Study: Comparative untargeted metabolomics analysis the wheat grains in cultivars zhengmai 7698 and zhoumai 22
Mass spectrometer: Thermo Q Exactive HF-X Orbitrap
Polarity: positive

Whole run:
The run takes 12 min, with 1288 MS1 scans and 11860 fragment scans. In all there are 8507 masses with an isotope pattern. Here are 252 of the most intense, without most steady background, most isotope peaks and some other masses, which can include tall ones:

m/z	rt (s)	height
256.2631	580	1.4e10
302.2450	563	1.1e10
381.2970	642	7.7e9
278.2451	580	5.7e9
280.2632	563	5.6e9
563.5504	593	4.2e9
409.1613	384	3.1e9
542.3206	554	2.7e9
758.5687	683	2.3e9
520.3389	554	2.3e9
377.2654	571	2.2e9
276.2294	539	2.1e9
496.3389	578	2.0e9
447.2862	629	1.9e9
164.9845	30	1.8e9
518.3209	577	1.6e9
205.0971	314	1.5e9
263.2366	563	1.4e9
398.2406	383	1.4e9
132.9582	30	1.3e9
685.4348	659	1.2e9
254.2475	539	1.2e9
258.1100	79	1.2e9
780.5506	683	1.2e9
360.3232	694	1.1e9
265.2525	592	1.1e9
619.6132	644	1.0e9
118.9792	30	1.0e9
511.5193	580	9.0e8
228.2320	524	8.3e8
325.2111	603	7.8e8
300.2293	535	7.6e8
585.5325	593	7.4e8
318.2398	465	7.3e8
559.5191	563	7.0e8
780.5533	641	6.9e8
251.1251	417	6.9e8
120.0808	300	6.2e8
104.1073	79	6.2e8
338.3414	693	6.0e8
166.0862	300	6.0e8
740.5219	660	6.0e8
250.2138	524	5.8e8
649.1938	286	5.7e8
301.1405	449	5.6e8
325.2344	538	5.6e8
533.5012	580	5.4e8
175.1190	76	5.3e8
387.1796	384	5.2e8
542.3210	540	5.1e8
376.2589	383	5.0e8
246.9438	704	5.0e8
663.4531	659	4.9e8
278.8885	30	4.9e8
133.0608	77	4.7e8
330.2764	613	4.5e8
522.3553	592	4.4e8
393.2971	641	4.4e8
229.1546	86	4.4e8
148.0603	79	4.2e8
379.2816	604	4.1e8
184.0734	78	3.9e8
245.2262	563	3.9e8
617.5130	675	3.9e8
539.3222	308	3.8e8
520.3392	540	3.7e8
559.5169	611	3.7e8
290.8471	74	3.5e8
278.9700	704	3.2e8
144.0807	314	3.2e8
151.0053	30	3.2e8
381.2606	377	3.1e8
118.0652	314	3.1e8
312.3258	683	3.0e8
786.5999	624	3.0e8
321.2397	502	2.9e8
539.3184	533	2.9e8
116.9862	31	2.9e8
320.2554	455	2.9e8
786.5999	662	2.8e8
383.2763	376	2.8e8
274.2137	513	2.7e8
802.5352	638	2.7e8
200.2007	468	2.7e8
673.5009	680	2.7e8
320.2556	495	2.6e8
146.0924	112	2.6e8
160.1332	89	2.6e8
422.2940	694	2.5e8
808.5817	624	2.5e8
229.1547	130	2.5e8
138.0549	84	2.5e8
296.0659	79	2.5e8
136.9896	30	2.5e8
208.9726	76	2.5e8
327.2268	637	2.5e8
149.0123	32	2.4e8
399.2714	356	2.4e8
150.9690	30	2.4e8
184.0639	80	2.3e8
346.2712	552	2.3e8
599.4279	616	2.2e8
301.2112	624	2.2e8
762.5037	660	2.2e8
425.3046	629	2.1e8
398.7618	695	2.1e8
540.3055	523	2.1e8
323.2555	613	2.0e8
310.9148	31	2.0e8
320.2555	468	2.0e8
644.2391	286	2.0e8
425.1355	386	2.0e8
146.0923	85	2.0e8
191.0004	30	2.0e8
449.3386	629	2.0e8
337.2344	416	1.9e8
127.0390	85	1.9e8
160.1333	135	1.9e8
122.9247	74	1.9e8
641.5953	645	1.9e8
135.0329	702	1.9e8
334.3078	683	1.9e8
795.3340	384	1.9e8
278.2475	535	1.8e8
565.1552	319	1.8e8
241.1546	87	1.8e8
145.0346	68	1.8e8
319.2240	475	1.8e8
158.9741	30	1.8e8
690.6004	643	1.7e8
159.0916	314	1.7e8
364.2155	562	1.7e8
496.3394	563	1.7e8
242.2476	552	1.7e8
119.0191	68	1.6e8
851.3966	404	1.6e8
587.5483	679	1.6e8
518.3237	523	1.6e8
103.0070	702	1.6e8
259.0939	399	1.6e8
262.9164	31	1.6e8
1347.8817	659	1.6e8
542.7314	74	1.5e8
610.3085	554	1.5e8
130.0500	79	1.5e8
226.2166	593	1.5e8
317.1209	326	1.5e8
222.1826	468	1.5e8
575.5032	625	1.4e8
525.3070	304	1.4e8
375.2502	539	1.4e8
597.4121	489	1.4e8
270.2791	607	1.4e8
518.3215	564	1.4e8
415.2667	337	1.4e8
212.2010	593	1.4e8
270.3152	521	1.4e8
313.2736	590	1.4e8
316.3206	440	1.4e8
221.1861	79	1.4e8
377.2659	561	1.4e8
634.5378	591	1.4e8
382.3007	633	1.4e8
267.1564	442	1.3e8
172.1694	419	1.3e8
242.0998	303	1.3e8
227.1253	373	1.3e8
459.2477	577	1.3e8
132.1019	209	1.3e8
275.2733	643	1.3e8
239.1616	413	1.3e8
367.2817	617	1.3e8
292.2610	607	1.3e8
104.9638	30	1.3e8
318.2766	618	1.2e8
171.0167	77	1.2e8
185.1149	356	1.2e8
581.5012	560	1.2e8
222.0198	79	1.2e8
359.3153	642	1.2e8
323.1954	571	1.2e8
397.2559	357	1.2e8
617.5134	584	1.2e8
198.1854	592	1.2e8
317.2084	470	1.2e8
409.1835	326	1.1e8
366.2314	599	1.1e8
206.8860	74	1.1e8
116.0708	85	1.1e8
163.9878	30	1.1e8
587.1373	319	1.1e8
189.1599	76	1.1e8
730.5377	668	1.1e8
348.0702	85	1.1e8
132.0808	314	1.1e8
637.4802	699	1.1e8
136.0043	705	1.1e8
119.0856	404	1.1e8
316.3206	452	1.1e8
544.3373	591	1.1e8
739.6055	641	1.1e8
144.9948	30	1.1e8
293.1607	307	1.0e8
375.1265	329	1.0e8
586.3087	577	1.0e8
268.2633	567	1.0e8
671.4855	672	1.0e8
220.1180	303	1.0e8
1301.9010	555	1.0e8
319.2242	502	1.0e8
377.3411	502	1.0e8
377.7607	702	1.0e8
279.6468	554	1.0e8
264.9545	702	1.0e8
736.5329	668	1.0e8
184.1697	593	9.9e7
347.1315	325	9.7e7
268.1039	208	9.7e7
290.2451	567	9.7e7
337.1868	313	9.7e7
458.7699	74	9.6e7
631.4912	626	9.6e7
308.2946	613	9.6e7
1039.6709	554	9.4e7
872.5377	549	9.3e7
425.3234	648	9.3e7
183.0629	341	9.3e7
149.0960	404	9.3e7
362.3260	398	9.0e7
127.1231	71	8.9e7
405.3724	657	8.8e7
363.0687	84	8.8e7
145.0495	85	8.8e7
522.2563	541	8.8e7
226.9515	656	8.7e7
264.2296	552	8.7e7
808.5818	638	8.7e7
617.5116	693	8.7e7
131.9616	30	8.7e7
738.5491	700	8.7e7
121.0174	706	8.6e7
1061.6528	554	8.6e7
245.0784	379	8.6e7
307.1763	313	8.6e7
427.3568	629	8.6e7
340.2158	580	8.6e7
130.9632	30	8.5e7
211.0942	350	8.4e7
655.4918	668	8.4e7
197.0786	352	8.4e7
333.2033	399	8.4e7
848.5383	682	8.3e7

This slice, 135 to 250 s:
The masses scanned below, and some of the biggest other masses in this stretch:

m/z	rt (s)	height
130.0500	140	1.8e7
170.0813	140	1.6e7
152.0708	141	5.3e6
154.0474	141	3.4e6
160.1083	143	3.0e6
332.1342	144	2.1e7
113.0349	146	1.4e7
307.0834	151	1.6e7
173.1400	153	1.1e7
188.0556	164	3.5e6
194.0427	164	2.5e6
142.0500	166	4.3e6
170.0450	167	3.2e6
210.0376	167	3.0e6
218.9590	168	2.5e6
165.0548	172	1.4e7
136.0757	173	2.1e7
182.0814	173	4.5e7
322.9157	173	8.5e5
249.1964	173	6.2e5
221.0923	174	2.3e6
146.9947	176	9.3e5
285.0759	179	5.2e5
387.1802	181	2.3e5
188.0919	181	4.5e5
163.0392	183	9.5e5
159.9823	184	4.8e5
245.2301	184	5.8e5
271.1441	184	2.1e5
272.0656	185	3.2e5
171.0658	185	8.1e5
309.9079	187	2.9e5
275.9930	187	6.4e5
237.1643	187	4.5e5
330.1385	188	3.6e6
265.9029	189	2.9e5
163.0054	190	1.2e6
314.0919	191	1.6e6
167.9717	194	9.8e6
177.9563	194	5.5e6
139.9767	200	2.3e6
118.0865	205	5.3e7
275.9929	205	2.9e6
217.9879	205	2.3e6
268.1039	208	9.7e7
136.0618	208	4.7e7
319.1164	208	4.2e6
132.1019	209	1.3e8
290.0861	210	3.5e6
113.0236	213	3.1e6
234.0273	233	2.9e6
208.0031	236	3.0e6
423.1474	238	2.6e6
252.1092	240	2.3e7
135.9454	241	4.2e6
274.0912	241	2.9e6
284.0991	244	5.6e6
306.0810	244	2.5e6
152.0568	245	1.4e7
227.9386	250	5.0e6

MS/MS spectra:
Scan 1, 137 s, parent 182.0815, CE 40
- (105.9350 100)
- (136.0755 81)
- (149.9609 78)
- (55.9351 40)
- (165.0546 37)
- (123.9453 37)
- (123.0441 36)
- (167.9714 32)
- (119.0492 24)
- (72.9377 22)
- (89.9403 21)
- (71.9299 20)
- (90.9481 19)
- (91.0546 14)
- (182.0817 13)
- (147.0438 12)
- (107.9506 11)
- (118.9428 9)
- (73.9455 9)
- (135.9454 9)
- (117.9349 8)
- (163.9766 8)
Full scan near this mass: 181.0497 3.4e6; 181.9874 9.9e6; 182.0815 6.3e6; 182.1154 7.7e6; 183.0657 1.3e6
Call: Likely formula C9H11NO3 ([M+H]+, ion C9H12NO3+). Some main peaks are unassigned, so the spectrum may be mixed. The spectrum may be mixed.

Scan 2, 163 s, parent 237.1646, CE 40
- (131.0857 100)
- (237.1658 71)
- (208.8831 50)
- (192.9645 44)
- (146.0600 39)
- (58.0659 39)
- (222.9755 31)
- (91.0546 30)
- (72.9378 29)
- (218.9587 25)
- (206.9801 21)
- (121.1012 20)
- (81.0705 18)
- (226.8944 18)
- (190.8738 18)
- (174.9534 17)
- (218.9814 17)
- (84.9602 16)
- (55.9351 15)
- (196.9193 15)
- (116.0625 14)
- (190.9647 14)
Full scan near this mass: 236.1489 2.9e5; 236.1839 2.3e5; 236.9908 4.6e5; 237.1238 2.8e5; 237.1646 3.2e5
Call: Low-mass fragments fit 131.0857 C10H11+, 91.0546 C7H7+, 81.0705 C6H9+, 58.0659 C3H8N+. Possible markers: 91.0546 (benzyl or tropylium). No formula scored well. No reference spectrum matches. The spectrum may be mixed.

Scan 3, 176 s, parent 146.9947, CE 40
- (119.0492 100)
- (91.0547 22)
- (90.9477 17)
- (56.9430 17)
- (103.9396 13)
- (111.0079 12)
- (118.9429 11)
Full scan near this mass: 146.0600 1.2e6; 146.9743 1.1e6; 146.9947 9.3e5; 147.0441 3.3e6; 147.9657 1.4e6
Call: No formula scored well. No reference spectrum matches. The spectrum may be mixed.

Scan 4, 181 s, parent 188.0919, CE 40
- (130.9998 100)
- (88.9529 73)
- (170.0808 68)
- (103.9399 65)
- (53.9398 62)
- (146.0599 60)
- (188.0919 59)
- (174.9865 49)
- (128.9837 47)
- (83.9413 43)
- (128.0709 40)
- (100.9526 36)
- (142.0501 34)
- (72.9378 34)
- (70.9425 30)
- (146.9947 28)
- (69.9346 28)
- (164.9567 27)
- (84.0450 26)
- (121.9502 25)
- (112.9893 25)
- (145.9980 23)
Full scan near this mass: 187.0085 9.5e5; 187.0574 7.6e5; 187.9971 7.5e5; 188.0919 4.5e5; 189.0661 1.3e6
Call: Best ion formula, uncertain: C8H14NO4+. Some main peaks are unassigned, so the spectrum may be mixed. The spectrum may be mixed.

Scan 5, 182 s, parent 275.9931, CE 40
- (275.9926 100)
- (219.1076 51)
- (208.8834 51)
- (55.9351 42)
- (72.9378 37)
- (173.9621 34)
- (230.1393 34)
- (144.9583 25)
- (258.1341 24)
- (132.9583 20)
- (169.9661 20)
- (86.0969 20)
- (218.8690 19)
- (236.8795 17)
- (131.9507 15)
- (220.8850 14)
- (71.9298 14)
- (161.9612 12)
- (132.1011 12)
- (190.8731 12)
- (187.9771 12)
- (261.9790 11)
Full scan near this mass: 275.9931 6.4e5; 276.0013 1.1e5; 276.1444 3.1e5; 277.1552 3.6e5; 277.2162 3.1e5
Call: Likely inorganic or metal-containing ion. (p = 0.80)

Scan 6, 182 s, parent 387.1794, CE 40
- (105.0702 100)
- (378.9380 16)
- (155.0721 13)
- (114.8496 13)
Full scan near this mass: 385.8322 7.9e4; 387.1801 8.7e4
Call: [M+H]+ of C22H26O6; best candidate, uncertain: Cc1ccc(C2OC3COC(c4ccc(C)cc4)OC3C(C(O)CO)O2)cc1. (p = 0.56).
Peak assignments:
  105.0702: C8H9+
Structure candidates for C22H26O6 [M+H]+, most likely first:
  0.56 Cc1ccc(C2OC3COC(c4ccc(C)cc4)OC3C(C(O)CO)O2)cc1
  0.44 other

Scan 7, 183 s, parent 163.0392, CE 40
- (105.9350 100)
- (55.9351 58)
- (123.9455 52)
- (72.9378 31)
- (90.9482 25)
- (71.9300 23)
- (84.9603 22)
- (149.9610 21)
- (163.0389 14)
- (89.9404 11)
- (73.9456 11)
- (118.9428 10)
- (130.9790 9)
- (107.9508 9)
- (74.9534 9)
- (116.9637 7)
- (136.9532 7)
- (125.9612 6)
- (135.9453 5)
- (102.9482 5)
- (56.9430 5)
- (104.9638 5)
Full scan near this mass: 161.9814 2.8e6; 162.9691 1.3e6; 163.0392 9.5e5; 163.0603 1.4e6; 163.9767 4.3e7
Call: Likely inorganic or metal-containing ion. (p = 0.80) The spectrum may be mixed.

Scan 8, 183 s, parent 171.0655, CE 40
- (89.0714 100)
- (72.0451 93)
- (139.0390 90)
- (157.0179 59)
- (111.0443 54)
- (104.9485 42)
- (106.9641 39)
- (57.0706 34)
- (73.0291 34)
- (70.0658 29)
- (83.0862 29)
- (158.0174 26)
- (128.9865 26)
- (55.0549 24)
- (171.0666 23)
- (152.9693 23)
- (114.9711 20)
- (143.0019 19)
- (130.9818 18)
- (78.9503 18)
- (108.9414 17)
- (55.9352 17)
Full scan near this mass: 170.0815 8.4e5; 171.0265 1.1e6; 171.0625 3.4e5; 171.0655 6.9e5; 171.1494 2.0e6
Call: Neutral losses: CH4O to 139.0390, C2H4O2 to 111.0443. Low-mass fragments fit 111.0443 C6H7O2+, 89.0714 C3H9N2O+, 83.0862 C6H11+, 73.0291 C3H5O2+, 57.0706 C4H9+, 55.0549 C4H7+. No formula scored well. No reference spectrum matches. The spectrum may be mixed.

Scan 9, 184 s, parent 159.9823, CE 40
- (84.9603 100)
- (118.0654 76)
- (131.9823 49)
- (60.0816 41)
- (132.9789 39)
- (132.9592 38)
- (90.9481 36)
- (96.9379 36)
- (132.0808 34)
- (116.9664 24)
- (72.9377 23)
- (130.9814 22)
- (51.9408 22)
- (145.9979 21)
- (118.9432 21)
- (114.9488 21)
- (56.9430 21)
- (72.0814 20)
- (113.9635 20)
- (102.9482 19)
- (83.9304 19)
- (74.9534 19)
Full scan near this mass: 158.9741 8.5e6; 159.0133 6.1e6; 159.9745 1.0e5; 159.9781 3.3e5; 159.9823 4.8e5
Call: No formula scored well. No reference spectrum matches. The spectrum may be mixed.

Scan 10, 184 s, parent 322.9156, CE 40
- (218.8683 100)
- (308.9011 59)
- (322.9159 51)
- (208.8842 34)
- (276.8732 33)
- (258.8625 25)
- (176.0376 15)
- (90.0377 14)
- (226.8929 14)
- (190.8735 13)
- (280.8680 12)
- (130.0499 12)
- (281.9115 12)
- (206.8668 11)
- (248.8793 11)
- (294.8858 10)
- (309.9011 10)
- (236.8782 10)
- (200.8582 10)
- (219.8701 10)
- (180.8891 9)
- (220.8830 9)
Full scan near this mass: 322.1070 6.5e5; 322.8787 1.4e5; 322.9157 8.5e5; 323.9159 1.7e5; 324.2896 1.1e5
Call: Likely inorganic or metal-containing ion. (p = 0.80)

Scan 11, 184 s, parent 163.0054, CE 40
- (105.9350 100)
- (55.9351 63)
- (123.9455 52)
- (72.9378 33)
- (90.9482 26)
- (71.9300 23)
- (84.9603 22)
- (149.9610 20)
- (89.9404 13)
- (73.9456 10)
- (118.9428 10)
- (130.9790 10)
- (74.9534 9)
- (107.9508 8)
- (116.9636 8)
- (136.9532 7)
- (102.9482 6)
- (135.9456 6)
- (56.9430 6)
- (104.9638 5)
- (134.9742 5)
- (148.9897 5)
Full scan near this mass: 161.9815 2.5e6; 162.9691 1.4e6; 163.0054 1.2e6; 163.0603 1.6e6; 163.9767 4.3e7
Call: Likely inorganic or metal-containing ion. (p = 0.80) The spectrum may be mixed.

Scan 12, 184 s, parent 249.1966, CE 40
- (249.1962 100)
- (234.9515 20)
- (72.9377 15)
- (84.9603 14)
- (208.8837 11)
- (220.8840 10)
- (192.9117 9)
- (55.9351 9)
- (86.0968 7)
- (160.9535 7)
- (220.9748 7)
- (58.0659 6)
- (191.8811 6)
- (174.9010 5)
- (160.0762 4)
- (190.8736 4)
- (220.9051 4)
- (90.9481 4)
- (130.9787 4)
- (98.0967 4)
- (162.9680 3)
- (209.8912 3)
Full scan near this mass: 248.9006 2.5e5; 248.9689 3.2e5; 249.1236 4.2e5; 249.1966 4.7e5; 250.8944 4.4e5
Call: Likely inorganic or metal-containing ion. (p = 0.80) The spectrum may be mixed.

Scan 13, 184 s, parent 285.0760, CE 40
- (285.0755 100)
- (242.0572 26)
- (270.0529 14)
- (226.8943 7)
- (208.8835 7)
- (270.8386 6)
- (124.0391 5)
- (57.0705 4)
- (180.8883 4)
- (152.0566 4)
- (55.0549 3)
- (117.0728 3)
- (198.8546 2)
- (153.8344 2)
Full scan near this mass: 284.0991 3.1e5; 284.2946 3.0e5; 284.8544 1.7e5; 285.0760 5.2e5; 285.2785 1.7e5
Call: Tentatively Genkwanin, COc1cc(O)c2c(=O)cc(-c3ccc(O)cc3)oc2c1 or a related isomer (C16H12O5, [M+H]+). (p = 0.57) The spectrum may be mixed.
Peak assignments:
  55.0549: C4H7+
  242.0572: C14H10O4+•
  270.0529: C15H10O5+•
  285.0755: C16H13O5+ (precursor)
Structure candidates for C16H12O5 [M+H]+, most likely first:
  0.17 Genkwanin, COc1cc(O)c2c(=O)cc(-c3ccc(O)cc3)oc2c1
  0.16 Physcion, COc1cc(O)c2c(c1)C(=O)c1cc(C)cc(O)c1C2=O
  0.14 Acacetin, COc1ccc(-c2cc(=O)c3c(O)cc(O)cc3o2)cc1
  0.53 other

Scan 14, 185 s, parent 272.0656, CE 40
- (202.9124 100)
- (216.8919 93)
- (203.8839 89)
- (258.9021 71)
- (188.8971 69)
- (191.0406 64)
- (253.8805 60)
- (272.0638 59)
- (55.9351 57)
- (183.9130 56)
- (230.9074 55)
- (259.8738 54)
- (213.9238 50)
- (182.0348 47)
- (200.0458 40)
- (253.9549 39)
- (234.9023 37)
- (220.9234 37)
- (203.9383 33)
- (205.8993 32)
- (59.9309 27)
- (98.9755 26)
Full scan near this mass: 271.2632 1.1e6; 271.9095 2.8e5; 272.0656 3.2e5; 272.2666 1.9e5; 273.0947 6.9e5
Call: No formula scored well. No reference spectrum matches. The spectrum may be mixed.

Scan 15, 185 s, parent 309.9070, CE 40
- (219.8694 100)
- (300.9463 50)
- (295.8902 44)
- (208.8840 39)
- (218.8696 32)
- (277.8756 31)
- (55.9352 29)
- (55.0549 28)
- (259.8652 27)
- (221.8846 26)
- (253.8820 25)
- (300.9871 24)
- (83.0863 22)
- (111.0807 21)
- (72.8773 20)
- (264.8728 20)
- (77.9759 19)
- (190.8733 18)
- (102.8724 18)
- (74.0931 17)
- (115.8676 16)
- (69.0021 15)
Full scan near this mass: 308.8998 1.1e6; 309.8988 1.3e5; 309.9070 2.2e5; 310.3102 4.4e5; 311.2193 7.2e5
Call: Likely inorganic or metal-containing ion. (p = 0.65) The spectrum may be mixed.

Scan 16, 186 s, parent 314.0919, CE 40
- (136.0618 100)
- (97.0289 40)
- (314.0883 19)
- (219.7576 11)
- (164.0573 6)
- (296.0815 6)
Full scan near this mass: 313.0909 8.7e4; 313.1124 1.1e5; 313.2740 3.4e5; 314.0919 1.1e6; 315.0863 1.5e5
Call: Tentative: 5'-Deoxy-5'-(methylsulfinyl)adenosine (C11H15N5O4S, [M+H]+), S(C)(=O)CC1OC(n2cnc3c(N)ncnc32)C(O)C1O, or a close isomer. Compound class: 5'-deoxyribonucleosides.
Peak assignments:
  97.0289: C5H5O2+
  164.0573: C6H6N5O+

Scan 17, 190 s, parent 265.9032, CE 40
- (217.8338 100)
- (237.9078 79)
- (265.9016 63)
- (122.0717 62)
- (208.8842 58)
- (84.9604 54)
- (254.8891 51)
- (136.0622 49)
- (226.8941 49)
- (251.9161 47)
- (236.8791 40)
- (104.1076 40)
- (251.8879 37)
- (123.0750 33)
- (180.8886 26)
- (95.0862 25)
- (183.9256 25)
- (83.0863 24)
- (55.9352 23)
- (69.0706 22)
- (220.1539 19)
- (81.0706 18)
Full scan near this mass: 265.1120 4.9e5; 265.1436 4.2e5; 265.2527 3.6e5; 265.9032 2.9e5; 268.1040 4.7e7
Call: Likely inorganic or metal-containing ion. (p = 0.80) The spectrum may be mixed.

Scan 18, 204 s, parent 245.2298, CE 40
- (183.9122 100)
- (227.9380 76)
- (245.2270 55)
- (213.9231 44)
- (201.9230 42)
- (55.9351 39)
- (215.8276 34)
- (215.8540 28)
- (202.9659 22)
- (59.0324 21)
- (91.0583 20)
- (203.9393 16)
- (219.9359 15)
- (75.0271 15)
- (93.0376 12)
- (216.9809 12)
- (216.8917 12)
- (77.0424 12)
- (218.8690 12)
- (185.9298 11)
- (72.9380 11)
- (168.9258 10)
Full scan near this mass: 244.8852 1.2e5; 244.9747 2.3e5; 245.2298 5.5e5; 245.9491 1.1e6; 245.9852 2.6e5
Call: No formula scored well. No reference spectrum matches. The spectrum may be mixed.

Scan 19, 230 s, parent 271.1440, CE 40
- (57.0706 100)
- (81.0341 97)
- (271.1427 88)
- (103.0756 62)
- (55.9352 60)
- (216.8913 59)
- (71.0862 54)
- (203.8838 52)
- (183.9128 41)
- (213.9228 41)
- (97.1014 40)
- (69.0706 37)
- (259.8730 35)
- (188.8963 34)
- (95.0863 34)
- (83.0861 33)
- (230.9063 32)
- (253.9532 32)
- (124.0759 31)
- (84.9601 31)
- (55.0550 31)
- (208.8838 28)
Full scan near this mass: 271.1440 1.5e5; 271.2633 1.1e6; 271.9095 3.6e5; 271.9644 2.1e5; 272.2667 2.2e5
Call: Best ion formula, uncertain: C16H19N2O2+. The call may need more than this one scan. The spectrum may be mixed.

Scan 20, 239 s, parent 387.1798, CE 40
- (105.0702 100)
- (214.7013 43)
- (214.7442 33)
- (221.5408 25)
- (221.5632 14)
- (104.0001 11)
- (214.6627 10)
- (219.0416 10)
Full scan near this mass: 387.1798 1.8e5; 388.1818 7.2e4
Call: [M+H]+ of C22H26O6; best candidate, uncertain: Cc1ccc(C2OC3COC(c4ccc(C)cc4)OC3C(C(O)CO)O2)cc1. Some main peaks are unassigned, so the spectrum may be mixed.

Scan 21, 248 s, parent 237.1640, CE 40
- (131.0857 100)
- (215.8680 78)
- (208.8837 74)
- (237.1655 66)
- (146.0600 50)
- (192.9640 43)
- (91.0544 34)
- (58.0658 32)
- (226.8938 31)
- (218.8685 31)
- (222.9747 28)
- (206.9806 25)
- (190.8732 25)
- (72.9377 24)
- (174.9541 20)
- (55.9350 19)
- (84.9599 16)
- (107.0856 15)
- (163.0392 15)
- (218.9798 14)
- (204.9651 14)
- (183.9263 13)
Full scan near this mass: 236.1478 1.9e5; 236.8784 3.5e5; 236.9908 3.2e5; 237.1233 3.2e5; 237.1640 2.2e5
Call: Low-mass fragments fit 131.0857 C10H11+, 107.0856 C8H11+, 91.0544 C7H7+, 58.0658 C3H8N+. Possible markers: 91.0544 (benzyl or tropylium). No formula scored well. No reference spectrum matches. The spectrum may be mixed.

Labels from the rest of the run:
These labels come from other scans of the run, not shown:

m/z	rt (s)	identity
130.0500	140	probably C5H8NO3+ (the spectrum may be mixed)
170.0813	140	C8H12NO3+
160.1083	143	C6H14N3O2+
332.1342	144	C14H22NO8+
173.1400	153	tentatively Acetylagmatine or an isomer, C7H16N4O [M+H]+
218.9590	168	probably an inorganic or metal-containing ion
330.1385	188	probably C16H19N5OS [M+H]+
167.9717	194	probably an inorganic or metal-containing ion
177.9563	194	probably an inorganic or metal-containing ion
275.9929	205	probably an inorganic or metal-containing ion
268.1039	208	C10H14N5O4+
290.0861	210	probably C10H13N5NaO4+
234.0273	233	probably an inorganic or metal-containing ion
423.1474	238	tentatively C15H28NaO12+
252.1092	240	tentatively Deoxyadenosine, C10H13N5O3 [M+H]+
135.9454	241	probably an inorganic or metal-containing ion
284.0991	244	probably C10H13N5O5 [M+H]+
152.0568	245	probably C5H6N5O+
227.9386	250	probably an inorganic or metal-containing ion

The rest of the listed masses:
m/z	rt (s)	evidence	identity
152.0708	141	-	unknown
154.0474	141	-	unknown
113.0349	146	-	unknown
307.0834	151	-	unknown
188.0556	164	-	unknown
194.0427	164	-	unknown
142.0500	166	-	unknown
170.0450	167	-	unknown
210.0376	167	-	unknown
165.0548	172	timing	probably [M+H-NH3]+ of the molecule that gives 182.0814 (C9H11NO3)
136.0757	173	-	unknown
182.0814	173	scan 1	probably C9H11NO3 [M+H]+ (the spectrum may be mixed)
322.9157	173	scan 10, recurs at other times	probably an inorganic or metal-containing ion (perhaps background, or a peak's tail)
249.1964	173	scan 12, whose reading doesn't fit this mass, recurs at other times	unknown (perhaps background, or a peak's tail)
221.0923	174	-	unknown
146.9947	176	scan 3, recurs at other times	unknown (perhaps background, or a peak's tail)
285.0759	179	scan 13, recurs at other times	tentatively Genkwanin or an isomer, C16H12O5 [M+H]+ (the spectrum may be mixed) (perhaps background, or a peak's tail)
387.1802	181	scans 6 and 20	tentatively Cc1ccc(C2OC3COC(c4ccc(C)cc4)OC3C(C(O)CO)O2)cc1, C22H26O6 [M+H]+
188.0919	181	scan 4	tentatively C8H14NO4+ (the spectrum may be mixed)
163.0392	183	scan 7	probably an inorganic or metal-containing ion
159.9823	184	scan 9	unknown
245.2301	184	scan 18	unknown
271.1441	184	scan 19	tentatively C16H19N2O2+ (the spectrum may be mixed)
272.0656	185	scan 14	unknown
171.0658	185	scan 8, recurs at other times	unknown (perhaps background, or a peak's tail)
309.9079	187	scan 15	probably an inorganic or metal-containing ion
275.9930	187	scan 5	probably an inorganic or metal-containing ion
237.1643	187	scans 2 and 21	unknown
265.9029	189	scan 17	probably an inorganic or metal-containing ion
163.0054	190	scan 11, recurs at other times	probably an inorganic or metal-containing ion (perhaps background, or a peak's tail)
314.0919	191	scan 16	tentatively 5'-Deoxy-5'-(methylsulfinyl)adenosine or an isomer, C11H15N5O4S [M+H]+
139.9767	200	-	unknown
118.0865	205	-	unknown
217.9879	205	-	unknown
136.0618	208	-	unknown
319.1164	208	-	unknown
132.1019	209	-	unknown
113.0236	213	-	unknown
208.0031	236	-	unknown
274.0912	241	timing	probably [M+Na]+ of the molecule that gives 252.1092 (tentatively Deoxyadenosine)
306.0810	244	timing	probably [M+Na]+ of the molecule that gives 284.0991 (C10H13N5O5)

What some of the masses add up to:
- At 173 s, 2 masses probably come from one molecule, C9H11NO3: 182.0814 [M+H]+ and 165.0548 [M+H-NH3]+.
- At 240 s, 2 masses probably come from one molecule, tentatively Deoxyadenosine (C10H13N5O3): 252.1092 [M+H]+ and 274.0912 [M+Na]+.
- At 244 s, 2 masses probably come from one molecule, C10H13N5O5: 284.0991 [M+H]+ and 306.0810 [M+Na]+.